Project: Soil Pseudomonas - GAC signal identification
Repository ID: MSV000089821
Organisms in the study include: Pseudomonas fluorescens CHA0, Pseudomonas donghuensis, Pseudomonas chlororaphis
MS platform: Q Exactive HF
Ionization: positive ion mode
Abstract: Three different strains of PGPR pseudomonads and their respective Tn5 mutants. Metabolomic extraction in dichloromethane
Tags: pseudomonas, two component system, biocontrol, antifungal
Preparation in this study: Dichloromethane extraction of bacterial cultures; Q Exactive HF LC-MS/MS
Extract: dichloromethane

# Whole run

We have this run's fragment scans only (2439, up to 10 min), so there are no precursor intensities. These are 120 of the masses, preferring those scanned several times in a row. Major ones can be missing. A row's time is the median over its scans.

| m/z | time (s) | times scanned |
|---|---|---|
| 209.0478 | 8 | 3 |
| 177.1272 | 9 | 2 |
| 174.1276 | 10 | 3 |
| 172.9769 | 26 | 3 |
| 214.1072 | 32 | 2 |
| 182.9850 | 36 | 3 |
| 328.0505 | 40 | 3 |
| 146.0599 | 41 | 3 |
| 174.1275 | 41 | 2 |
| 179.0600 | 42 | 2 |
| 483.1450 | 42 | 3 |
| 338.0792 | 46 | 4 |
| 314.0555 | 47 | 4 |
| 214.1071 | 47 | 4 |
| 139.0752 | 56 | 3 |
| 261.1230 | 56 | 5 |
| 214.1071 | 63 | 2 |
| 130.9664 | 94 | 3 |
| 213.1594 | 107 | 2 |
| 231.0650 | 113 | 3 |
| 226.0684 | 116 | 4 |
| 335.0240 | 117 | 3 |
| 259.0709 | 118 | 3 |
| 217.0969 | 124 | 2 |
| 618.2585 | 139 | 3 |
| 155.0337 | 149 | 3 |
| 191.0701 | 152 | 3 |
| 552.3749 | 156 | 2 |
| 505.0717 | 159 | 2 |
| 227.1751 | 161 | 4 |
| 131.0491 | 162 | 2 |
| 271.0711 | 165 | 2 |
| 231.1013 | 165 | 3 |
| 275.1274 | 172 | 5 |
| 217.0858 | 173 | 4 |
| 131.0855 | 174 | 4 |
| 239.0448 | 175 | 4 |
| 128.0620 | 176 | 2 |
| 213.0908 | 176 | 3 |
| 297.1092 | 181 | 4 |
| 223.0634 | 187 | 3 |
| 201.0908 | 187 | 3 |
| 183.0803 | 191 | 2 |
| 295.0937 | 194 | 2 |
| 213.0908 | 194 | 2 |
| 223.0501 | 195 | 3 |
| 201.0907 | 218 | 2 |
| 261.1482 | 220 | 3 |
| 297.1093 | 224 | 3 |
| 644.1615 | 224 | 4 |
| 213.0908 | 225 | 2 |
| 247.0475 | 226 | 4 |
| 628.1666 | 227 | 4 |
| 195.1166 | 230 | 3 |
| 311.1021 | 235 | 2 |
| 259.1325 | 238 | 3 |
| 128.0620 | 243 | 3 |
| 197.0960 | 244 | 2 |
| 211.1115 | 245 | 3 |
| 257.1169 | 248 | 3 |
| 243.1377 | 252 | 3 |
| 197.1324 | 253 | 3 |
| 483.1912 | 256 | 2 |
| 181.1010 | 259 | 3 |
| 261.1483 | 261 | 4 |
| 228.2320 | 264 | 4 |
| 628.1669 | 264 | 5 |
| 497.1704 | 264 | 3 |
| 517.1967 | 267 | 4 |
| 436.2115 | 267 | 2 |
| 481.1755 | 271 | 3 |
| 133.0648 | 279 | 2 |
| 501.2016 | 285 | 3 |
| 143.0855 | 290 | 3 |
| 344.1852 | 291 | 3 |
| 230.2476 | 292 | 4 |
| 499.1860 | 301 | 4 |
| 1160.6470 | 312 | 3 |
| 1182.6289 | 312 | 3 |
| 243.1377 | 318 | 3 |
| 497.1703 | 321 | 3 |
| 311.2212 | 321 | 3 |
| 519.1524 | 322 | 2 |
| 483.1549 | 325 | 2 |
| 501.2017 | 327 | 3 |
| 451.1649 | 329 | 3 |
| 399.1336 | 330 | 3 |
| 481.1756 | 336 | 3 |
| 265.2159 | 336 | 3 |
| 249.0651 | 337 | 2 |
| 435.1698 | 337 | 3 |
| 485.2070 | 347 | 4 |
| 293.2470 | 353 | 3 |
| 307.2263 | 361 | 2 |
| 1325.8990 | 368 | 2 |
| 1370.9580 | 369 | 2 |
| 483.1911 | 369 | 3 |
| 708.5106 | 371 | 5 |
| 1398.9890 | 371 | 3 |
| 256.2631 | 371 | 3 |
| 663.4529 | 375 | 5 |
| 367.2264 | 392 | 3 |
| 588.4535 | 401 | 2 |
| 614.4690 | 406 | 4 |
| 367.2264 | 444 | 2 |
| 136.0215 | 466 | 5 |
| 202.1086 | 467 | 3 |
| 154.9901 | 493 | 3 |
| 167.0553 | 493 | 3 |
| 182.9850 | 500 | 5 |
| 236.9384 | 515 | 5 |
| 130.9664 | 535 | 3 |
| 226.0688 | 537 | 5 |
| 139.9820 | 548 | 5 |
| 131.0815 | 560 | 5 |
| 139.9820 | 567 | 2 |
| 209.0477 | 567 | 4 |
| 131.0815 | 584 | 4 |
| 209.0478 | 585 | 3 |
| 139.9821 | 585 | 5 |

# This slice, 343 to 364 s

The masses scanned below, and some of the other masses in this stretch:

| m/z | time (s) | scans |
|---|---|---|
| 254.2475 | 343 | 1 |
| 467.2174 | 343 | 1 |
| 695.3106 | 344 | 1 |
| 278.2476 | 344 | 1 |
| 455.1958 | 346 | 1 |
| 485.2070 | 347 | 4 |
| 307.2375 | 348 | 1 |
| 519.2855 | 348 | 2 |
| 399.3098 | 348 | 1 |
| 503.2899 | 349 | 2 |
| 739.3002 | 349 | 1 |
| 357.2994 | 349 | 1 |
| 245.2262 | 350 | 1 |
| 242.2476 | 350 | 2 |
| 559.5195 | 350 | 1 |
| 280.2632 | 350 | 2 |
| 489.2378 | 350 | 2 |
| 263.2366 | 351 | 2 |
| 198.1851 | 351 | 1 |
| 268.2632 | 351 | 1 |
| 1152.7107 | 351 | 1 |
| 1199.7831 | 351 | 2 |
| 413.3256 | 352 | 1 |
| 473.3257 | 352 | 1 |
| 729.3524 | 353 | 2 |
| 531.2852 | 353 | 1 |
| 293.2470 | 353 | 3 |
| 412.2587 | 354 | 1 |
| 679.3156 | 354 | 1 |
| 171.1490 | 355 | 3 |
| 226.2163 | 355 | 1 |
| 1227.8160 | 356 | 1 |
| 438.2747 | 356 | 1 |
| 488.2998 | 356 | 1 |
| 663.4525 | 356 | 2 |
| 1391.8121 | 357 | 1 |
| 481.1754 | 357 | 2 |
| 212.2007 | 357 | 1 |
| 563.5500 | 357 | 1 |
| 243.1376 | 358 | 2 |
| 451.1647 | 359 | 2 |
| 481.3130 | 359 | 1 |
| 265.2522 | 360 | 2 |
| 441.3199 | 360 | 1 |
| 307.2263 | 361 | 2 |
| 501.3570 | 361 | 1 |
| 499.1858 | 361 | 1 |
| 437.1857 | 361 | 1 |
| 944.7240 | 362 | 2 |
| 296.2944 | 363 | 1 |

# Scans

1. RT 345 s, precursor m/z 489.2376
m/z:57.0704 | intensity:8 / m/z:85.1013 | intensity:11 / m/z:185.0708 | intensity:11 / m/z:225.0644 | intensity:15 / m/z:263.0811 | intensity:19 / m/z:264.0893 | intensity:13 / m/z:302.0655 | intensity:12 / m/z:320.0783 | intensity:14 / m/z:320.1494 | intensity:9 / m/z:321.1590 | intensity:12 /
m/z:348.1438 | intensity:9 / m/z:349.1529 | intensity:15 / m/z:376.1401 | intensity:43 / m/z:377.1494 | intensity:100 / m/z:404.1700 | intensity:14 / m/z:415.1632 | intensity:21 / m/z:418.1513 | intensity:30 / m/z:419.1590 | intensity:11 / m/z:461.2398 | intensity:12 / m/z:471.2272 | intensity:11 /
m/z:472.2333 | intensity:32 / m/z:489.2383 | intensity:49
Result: Ion formula probably C29H33N2O5+. A better scan would help confirm this.

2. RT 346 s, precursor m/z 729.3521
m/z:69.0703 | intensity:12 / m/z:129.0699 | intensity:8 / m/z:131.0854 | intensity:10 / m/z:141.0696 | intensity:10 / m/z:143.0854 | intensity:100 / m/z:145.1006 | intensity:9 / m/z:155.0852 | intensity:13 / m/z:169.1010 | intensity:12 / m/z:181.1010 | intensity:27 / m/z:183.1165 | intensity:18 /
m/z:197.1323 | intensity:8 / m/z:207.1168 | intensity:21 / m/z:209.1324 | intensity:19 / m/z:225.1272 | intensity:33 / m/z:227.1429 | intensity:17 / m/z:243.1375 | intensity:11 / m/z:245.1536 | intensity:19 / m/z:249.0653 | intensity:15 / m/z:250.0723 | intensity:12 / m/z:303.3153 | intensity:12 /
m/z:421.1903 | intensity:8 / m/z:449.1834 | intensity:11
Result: Low-mass fragments fit 169.1010 C13H13+, 143.0854 C11H11+, 141.0696 C11H9+, 131.0854 C10H11+, 129.0699 C10H9+, 69.0703 C5H9+. No confident formula. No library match.

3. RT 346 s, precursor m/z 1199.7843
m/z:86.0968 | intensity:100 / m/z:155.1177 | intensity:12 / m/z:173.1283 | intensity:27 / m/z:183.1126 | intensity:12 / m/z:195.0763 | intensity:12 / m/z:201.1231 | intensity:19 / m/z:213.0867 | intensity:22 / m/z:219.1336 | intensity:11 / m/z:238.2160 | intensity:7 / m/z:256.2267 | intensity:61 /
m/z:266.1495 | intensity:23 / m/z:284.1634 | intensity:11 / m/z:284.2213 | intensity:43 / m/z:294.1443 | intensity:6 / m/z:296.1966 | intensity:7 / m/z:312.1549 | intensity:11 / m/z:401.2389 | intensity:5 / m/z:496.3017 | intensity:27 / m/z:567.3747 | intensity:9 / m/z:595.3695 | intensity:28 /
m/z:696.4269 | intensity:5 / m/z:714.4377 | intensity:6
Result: Low-mass fragments fit 173.1283 C8H17N2O2+, 155.1177 C8H15N2O+, 86.0968 C5H12N+. Commonly read as 86.0968 (leucine or isoleucine immonium), though other structures fit. No confident formula. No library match.

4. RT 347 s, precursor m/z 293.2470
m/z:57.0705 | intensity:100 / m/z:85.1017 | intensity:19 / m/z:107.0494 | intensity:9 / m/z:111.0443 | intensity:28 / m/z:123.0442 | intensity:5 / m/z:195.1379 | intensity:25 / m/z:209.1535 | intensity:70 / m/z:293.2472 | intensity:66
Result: Ion C19H33O2+, likely [M+H]+ of C19H32O2; structure open. Estimated probability 0.99. Likely class: Phenols.
Assigned peaks: 57.0705: C4H9+; 85.1017: C6H13+; 107.0494: C7H7O+ (C12H26O lost); 111.0443: C6H7O2+ (C13H26 lost); 123.0442: C7H7O2+ (C12H26 lost); 195.1379: C12H19O2+ (C7H14 lost); 209.1535: C13H21O2+ (C6H12 lost); 293.2472: C19H33O2+ (precursor)

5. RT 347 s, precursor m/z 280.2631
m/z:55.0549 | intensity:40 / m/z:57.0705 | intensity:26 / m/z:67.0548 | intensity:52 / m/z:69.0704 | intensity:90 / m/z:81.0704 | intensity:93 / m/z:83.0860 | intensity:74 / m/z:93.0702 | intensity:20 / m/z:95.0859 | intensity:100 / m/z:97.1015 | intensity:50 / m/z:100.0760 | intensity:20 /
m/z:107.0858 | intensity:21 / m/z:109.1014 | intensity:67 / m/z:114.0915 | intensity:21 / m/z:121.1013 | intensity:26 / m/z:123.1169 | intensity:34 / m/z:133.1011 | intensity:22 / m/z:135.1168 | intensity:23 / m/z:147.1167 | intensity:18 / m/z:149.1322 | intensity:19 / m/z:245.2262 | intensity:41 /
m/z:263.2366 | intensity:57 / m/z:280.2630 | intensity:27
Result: Tentatively the lipid FA 18:2 amide (C18H33NO, [M+H]+). Estimated probability 0.66.
Assigned peaks: 55.0549: C4H7+; 57.0705: C4H9+; 67.0548: C5H7+; 69.0704: C5H9+; 81.0704: C6H9+ (C12H25NO lost); 83.0860: C6H11+ (C12H23NO lost); 93.0702: C7H9+ (C11H25NO lost); 95.0859: C7H11+ (C11H23NO lost); 97.1015: C7H13+ (C11H21NO lost); 100.0760: C5H10NO+ (C13H24 lost); 107.0858: C8H11+ (C10H23NO lost); 109.1014: C8H13+ (C10H21NO lost); 114.0915: C6H12NO+ (C12H22 lost); 121.1013: C9H13+ (C9H21NO lost); 123.1169: C9H15+ (C9H19NO lost); 133.1011: C10H13+; 135.1168: C10H15+ (C8H19NO lost); 147.1167: C11H15+; 149.1322: C11H17+ (C7H17NO lost); 245.2262: C18H29+ (H2O + NH3 lost); 263.2366: C18H31O+ (NH3 lost); 280.2630: C18H34NO+ (precursor)

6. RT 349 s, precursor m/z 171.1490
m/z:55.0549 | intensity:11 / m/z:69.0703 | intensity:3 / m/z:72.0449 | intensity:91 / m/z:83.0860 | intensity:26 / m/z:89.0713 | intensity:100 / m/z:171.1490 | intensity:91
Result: Ion C9H19N2O+, likely [M+H]+ of C9H18N2O; structure open. Estimated probability 0.90.
Assigned peaks: 55.0549: C4H7+ (C5H12N2O lost); 72.0449: C3H6NO+ (C6H13N lost); 83.0860: C6H11+ (C3H8N2O lost); 89.0713: C3H9N2O+ (C6H10 lost); 171.1490: C9H19N2O+ (precursor)
Structure candidates for C9H18N2O [M+H]+, most likely first: 3-Cyclohexyl-1,1-dimethylurea, CN(C)C(=O)NC1CCCCC1 0.28; something else 0.72

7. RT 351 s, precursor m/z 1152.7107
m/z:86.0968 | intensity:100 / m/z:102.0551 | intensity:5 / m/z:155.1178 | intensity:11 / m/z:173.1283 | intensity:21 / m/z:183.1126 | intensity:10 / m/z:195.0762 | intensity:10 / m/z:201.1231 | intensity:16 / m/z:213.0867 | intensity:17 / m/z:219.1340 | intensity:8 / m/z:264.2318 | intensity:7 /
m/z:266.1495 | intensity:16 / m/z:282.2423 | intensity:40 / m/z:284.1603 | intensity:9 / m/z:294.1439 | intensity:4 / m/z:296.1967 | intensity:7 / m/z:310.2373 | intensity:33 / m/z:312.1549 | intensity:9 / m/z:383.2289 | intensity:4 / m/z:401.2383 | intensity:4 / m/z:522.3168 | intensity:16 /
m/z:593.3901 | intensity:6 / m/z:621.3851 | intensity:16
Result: Low-mass fragments fit 173.1283 C8H17N2O2+, 155.1178 C8H15N2O+, 86.0968 C5H12N+. Commonly read as 86.0968 (leucine or isoleucine immonium), though other structures fit. No confident formula. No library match.

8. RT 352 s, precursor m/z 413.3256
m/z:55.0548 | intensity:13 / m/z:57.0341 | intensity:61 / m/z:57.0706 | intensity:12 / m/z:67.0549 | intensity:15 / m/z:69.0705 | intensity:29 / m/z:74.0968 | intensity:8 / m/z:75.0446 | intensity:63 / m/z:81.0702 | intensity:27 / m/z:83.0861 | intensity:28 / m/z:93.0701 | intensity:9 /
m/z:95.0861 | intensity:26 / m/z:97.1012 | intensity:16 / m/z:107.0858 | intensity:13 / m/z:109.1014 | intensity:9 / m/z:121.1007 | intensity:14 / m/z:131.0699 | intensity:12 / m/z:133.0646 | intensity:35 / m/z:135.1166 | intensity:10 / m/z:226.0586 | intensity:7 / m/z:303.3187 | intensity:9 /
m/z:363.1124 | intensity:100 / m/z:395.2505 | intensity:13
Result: Ion formula C24H45O5+; adduct and structure open. Estimated probability 0.98.
Assigned peaks: 55.0548: C4H7+; 57.0341: C3H5O+; 57.0706: C4H9+; 67.0549: C5H7+; 69.0705: C5H9+; 75.0446: C3H7O2+; 81.0702: C6H9+; 83.0861: C6H11+; 93.0701: C7H9+; 95.0861: C7H11+; 97.1012: C7H13+; 107.0858: C8H11+; 109.1014: C8H13+; 121.1007: C9H13+; 131.0699: C6H11O3+; 133.0646: C9H9O+; 135.1166: C10H15+

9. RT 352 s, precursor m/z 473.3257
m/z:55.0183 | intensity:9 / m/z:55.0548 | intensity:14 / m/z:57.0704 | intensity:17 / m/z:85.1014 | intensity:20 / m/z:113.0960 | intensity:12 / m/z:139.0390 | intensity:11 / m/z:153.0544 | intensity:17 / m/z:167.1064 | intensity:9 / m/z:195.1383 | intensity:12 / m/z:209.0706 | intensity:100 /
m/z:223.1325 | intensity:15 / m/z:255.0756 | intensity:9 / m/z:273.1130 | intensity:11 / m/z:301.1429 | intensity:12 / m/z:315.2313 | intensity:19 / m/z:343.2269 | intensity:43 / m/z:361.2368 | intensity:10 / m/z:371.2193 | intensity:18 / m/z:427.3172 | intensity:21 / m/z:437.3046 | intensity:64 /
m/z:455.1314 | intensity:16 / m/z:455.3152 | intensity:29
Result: Ion formula probably C29H45O5+. Estimated probability 0.88.
Assigned peaks: 55.0183: C3H3O+; 55.0548: C4H7+; 57.0704: C4H9+; 85.1014: C6H13+; 113.0960: C7H13O+; 139.0390: C7H7O3+; 153.0544: C8H9O3+; 167.1064: C10H15O2+; 195.1383: C12H19O2+; 223.1325: C13H19O3+; 273.1130: C16H17O4+; 301.1429: C18H21O4+ (C11H24O lost); 315.2313: C21H31O2+ (C8H14O3 lost); 343.2269: C22H31O3+ (C7H14O2 lost); 361.2368: C22H33O4+ (C7H12O lost); 437.3046: C29H41O3+ (2 H2O lost); 455.3152: C29H43O4+ (H2O lost)

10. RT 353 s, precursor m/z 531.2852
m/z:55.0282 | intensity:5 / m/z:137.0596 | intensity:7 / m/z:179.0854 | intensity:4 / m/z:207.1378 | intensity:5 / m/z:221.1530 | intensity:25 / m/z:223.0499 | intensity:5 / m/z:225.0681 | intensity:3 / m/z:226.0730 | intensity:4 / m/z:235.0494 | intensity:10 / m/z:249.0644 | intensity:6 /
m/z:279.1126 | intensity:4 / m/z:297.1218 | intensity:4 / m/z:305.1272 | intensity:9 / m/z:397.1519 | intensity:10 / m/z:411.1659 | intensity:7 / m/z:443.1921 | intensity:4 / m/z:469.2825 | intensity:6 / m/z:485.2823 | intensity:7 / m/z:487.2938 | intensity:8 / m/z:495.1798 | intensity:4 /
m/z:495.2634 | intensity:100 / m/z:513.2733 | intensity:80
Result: Ion formula probably C32H39N2O5+. Estimated probability 0.87.
Assigned peaks: 55.0282: C2H3N2+; 137.0596: C8H9O2+; 179.0854: C14H11+; 207.1378: C13H19O2+; 221.1530: C14H21O2+; 223.0499: C13H7N2O2+; 495.2634: C32H35N2O3+ (2 H2O lost)

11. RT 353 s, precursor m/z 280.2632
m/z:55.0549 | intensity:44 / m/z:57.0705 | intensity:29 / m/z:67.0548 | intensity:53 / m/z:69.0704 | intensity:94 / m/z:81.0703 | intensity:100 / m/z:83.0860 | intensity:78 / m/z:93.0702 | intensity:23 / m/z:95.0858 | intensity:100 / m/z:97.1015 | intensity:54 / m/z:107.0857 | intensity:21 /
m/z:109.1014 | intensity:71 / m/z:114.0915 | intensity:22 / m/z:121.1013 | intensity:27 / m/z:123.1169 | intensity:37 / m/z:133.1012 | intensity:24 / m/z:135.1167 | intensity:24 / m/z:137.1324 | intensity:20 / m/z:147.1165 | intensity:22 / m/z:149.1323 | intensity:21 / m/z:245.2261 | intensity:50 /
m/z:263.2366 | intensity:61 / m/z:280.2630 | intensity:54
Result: Tentatively the lipid FA 18:2 amide (C18H33NO, [M+H]+). Estimated probability 0.66.
Assigned peaks: 55.0549: C4H7+; 57.0705: C4H9+; 67.0548: C5H7+; 69.0704: C5H9+; 81.0703: C6H9+ (C12H25NO lost); 83.0860: C6H11+ (C12H23NO lost); 93.0702: C7H9+ (C11H25NO lost); 95.0858: C7H11+ (C11H23NO lost); 97.1015: C7H13+ (C11H21NO lost); 107.0857: C8H11+ (C10H23NO lost); 109.1014: C8H13+ (C10H21NO lost); 114.0915: C6H12NO+ (C12H22 lost); 121.1013: C9H13+ (C9H21NO lost); 123.1169: C9H15+ (C9H19NO lost); 133.1012: C10H13+; 135.1167: C10H15+ (C8H19NO lost); 137.1324: C10H17+ (C8H17NO lost); 147.1165: C11H15+; 149.1323: C11H17+ (C7H17NO lost); 245.2261: C18H29+ (H2O + NH3 lost); 263.2366: C18H31O+ (NH3 lost); 280.2630: C18H34NO+ (precursor)

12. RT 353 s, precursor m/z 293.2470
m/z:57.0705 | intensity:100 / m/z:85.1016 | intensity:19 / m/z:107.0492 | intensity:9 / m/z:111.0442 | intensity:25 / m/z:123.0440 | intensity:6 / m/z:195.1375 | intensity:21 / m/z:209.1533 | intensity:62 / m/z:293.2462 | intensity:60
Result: Ion C19H33O2+, likely [M+H]+ of C19H32O2; structure open. Estimated probability 0.99. Likely class: Phenols.
Assigned peaks: 57.0705: C4H9+; 85.1016: C6H13+; 107.0492: C7H7O+ (C12H26O lost); 111.0442: C6H7O2+ (C13H26 lost); 123.0440: C7H7O2+ (C12H26 lost); 195.1375: C12H19O2+ (C7H14 lost); 209.1533: C13H21O2+ (C6H12 lost); 293.2462: C19H33O2+ (precursor)

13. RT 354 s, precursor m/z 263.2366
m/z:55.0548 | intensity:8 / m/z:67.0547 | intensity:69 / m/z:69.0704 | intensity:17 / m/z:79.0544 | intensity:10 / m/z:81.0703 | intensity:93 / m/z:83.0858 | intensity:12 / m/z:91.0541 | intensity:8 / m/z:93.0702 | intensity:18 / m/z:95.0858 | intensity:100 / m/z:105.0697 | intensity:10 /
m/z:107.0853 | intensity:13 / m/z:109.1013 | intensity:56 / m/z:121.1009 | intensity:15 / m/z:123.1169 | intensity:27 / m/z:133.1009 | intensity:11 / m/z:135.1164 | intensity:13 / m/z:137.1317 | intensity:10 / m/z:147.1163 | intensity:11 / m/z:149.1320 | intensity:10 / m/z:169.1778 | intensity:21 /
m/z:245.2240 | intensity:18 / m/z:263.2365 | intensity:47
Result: Appears at about the same time as scan 5, and together they fit one molecule, C18H33NO, as [M+H]+ there and [M+H-NH3]+ here. That would make the ion C18H31O+.
Assigned peaks: 55.0548: C4H7+; 67.0547: C5H7+ (C13H24O lost); 69.0704: C5H9+ (C13H22O lost); 79.0544: C6H7+ (C12H24O lost); 81.0703: C6H9+ (C12H22O lost); 83.0858: C6H11+ (C12H20O lost); 91.0541: C7H7+ (C11H24O lost); 93.0702: C7H9+ (C11H22O lost); 95.0858: C7H11+ (C11H20O lost); 105.0697: C8H9+ (C10H22O lost); 107.0853: C8H11+ (C10H20O lost); 109.1013: C8H13+ (C10H18O lost); 121.1009: C9H13+ (C9H18O lost); 123.1169: C9H15+ (C9H16O lost); 133.1009: C10H13+ (C8H18O lost); 135.1164: C10H15+ (C8H16O lost); 137.1317: C10H17+ (C8H14O lost); 147.1163: C11H15+ (C7H16O lost); 149.1320: C11H17+ (C7H14O lost); 263.2365: C18H31O+ (precursor)

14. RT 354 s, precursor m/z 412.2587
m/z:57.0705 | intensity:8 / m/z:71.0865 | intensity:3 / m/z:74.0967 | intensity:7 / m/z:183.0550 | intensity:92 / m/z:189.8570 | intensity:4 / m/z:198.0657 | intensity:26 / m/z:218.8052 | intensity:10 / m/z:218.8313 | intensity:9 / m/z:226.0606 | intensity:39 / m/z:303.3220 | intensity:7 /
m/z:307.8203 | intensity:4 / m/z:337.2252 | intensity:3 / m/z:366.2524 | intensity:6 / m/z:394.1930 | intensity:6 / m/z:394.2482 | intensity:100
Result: Losses from the precursor: H2O to 394.2482. Low-mass fragments fit 74.0967 C4H12N+. Candidate ion formulas, none certain: C21H40ClNNaO3+ 0.09. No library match.

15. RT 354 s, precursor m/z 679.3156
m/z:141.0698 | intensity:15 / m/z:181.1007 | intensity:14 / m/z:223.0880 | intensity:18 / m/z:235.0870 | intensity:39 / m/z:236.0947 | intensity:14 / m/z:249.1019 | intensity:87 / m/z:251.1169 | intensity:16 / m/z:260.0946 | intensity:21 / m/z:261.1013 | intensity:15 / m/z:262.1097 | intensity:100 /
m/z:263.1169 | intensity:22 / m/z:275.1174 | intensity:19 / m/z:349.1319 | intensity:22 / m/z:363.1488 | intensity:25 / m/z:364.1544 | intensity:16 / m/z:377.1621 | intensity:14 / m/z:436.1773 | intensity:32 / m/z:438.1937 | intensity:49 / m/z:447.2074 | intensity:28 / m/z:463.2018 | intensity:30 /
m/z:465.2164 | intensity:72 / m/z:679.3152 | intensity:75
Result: Low-mass fragments fit 141.0698 C11H9+. No confident formula. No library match.

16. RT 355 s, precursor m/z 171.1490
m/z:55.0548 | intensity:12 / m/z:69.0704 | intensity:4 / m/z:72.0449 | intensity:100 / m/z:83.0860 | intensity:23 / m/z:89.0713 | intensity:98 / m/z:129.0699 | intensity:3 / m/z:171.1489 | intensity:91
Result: Ion C9H19N2O+, likely [M+H]+ of C9H18N2O; structure open. Estimated probability 0.90.
Assigned peaks: 55.0548: C4H7+ (C5H12N2O lost); 72.0449: C3H6NO+ (C6H13N lost); 83.0860: C6H11+ (C3H8N2O lost); 89.0713: C3H9N2O+ (C6H10 lost); 171.1489: C9H19N2O+ (precursor)
Structure candidates for C9H18N2O [M+H]+, most likely first: 3-Cyclohexyl-1,1-dimethylurea, CN(C)C(=O)NC1CCCCC1 0.28; something else 0.72

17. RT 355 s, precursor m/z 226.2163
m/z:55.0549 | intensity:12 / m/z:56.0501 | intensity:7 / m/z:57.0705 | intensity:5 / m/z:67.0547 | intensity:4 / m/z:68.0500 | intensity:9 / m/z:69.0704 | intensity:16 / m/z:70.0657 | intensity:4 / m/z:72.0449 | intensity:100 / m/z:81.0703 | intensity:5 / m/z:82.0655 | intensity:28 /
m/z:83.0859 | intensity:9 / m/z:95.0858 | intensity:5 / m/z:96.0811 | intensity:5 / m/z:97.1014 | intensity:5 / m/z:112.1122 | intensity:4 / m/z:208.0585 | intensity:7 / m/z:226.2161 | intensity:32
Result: Ion C14H28NO+, likely [M+H]+ of C14H27NO; structure open. Estimated probability 0.98.
Assigned peaks: 55.0549: C4H7+ (C10H21NO lost); 56.0501: C3H6N+ (C11H22O lost); 57.0705: C4H9+ (C10H19NO lost); 67.0547: C5H7+ (C9H21NO lost); 68.0500: C4H6N+ (C10H22O lost); 69.0704: C5H9+ (C9H19NO lost); 72.0449: C3H6NO+ (C11H22 lost); 81.0703: C6H9+ (C8H19NO lost); 82.0655: C5H8N+ (C9H20O lost); 83.0859: C6H11+ (C8H17NO lost); 95.0858: C7H11+ (C7H17NO lost); 96.0811: C6H10N+ (C8H18O lost); 97.1014: C7H13+ (C7H15NO lost); 112.1122: C7H14N+ (C7H14O lost); 226.2161: C14H28NO+ (precursor)
Structure candidates for C14H27NO [M+H]+, most likely first: CCCCCCCCCCCC=CC=NO (in silico) 0.12; something else 0.88

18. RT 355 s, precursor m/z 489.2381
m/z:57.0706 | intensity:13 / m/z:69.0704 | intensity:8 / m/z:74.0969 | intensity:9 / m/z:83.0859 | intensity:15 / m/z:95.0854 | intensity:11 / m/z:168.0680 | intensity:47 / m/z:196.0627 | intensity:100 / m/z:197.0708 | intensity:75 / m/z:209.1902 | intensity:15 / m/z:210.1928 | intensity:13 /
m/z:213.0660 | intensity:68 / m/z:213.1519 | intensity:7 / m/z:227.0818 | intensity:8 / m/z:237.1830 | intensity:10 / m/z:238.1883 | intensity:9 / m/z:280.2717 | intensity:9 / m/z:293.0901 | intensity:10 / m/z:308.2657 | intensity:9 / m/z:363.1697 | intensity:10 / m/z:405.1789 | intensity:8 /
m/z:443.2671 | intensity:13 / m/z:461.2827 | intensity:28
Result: Low-mass fragments fit 95.0854 C7H11+, 83.0859 C6H11+, 74.0969 C4H12N+. No confident formula. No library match.

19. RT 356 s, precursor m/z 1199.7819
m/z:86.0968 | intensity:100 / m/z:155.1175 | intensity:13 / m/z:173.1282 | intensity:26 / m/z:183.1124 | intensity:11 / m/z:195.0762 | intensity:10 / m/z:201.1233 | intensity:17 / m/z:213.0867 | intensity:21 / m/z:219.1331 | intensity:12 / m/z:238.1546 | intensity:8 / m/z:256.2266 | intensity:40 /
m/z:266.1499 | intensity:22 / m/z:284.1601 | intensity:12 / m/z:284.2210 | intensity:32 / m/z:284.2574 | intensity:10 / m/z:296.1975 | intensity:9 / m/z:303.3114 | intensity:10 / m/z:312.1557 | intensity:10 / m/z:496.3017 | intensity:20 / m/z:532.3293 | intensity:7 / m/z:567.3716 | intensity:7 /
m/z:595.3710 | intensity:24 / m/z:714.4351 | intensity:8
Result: Low-mass fragments fit 173.1282 C8H17N2O2+, 86.0968 C5H12N+. Commonly read as 86.0968 (leucine or isoleucine immonium), though other structures fit. No confident formula. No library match.

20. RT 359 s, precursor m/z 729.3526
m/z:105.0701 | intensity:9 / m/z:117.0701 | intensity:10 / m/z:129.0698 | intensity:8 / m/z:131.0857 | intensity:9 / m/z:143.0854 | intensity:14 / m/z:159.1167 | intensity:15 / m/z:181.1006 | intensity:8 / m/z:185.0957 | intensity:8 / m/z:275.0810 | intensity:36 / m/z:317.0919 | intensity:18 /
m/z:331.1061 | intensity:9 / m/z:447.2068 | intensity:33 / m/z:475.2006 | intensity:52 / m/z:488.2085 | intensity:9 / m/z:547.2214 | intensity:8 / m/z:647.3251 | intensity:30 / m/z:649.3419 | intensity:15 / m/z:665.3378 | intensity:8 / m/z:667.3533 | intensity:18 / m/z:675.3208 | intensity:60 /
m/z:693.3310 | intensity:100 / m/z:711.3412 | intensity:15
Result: Losses from the precursor: 3 H2O to 675.3208. Low-mass fragments fit 159.1167 C12H15+, 143.0854 C11H11+, 131.0857 C10H11+, 129.0698 C10H9+, 117.0701 C9H9+, 105.0701 C8H9+. Candidate ion formulas, none certain: C45H49N2O7+ 0.39. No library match.

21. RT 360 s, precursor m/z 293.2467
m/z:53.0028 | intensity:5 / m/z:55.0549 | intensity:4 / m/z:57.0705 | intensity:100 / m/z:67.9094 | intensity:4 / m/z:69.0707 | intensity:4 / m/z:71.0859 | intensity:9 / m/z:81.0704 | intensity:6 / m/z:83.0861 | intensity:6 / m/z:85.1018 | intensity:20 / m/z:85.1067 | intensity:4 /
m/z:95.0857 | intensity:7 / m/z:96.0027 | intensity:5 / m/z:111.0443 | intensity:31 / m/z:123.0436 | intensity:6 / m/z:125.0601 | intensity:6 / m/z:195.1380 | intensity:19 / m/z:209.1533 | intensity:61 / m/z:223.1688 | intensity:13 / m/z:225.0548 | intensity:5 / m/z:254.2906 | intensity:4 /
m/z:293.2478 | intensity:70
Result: Ion C19H33O2+, likely [M+H]+ of C19H32O2; structure open. Estimated probability 0.96. Likely class: Phenols.
Assigned peaks: 53.0028: C3HO+; 55.0549: C4H7+; 57.0705: C4H9+; 69.0707: C5H9+; 71.0859: C5H11+; 81.0704: C6H9+; 83.0861: C6H11+; 85.1018: C6H13+; 95.0857: C7H11+ (C12H22O2 lost); 111.0443: C6H7O2+ (C13H26 lost); 123.0436: C7H7O2+ (C12H26 lost); 125.0601: C7H9O2+ (C12H24 lost); 195.1380: C12H19O2+ (C7H14 lost); 209.1533: C13H21O2+ (C6H12 lost); 223.1688: C14H23O2+ (C5H10 lost); 293.2478: C19H33O2+ (precursor)

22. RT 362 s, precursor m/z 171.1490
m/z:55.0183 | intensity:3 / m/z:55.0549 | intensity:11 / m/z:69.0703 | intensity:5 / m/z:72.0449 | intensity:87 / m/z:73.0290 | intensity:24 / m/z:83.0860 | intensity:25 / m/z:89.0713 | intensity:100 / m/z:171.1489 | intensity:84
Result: Ion C9H19N2O+, likely [M+H]+ of C9H18N2O; structure open. Estimated probability 0.89.
Assigned peaks: 55.0549: C4H7+ (C5H12N2O lost); 69.0703: C5H9+ (C4H10N2O lost); 72.0449: C3H6NO+ (C6H13N lost); 83.0860: C6H11+ (C3H8N2O lost); 89.0713: C3H9N2O+ (C6H10 lost); 171.1489: C9H19N2O+ (precursor)
Structure candidates for C9H18N2O [M+H]+, most likely first: 3-Cyclohexyl-1,1-dimethylurea, CN(C)C(=O)NC1CCCCC1 0.28; something else 0.72

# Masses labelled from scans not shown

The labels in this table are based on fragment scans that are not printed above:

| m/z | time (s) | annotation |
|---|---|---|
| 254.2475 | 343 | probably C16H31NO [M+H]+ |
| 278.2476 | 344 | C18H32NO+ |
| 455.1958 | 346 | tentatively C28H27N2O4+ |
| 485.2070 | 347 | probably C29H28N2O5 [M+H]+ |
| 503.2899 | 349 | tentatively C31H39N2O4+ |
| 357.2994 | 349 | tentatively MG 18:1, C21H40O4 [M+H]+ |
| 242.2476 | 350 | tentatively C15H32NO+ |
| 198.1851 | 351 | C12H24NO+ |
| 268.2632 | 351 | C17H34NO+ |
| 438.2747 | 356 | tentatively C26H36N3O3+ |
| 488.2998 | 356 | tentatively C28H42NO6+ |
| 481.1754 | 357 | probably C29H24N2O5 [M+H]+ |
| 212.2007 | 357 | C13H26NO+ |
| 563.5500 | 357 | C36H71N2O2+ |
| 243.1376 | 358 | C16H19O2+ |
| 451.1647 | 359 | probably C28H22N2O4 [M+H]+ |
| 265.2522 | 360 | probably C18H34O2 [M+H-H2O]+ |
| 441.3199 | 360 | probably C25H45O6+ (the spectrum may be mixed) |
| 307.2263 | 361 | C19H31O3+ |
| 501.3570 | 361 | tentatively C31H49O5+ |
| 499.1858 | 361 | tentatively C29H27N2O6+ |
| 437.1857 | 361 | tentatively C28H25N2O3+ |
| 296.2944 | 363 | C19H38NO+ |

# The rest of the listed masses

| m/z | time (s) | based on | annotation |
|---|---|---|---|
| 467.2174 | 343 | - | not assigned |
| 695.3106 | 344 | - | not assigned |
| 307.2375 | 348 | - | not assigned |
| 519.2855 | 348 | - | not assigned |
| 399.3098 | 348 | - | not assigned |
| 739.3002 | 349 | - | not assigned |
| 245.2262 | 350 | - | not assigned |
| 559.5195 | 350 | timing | probably [2M+H]+ of the molecule that gives 280.2632 (tentatively FA 18:2 amide) |
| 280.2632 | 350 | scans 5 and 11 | tentatively FA 18:2 amide, C18H33NO [M+H]+ |
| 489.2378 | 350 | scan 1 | tentatively C29H33N2O5+ |
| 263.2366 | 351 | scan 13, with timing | probably [M+H-NH3]+ of the molecule that gives 280.2632 (tentatively FA 18:2 amide) |
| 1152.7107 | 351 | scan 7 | not assigned |
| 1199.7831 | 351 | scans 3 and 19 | not assigned |
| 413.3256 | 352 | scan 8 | C24H45O5+ |
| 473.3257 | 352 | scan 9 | tentatively C29H45O5+ |
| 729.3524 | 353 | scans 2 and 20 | not assigned |
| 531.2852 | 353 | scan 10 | tentatively C32H39N2O5+ |
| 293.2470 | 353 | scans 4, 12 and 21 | probably C19H32O2 [M+H]+ |
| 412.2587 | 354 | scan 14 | not assigned |
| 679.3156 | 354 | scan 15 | not assigned |
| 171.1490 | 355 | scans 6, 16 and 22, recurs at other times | probably C9H18N2O [M+H]+ (perhaps background, or a peak's tail) |
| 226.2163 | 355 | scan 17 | probably C14H27NO [M+H]+ |
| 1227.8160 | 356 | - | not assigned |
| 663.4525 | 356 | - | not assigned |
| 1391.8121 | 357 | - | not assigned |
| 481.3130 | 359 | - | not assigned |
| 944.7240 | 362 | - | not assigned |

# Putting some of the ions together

- At 350 s, 3 masses probably come from one molecule, tentatively FA 18:2 amide (C18H33NO): 280.2632 [M+H]+, 559.5195 [2M+H]+ and 263.2366 [M+H-NH3]+.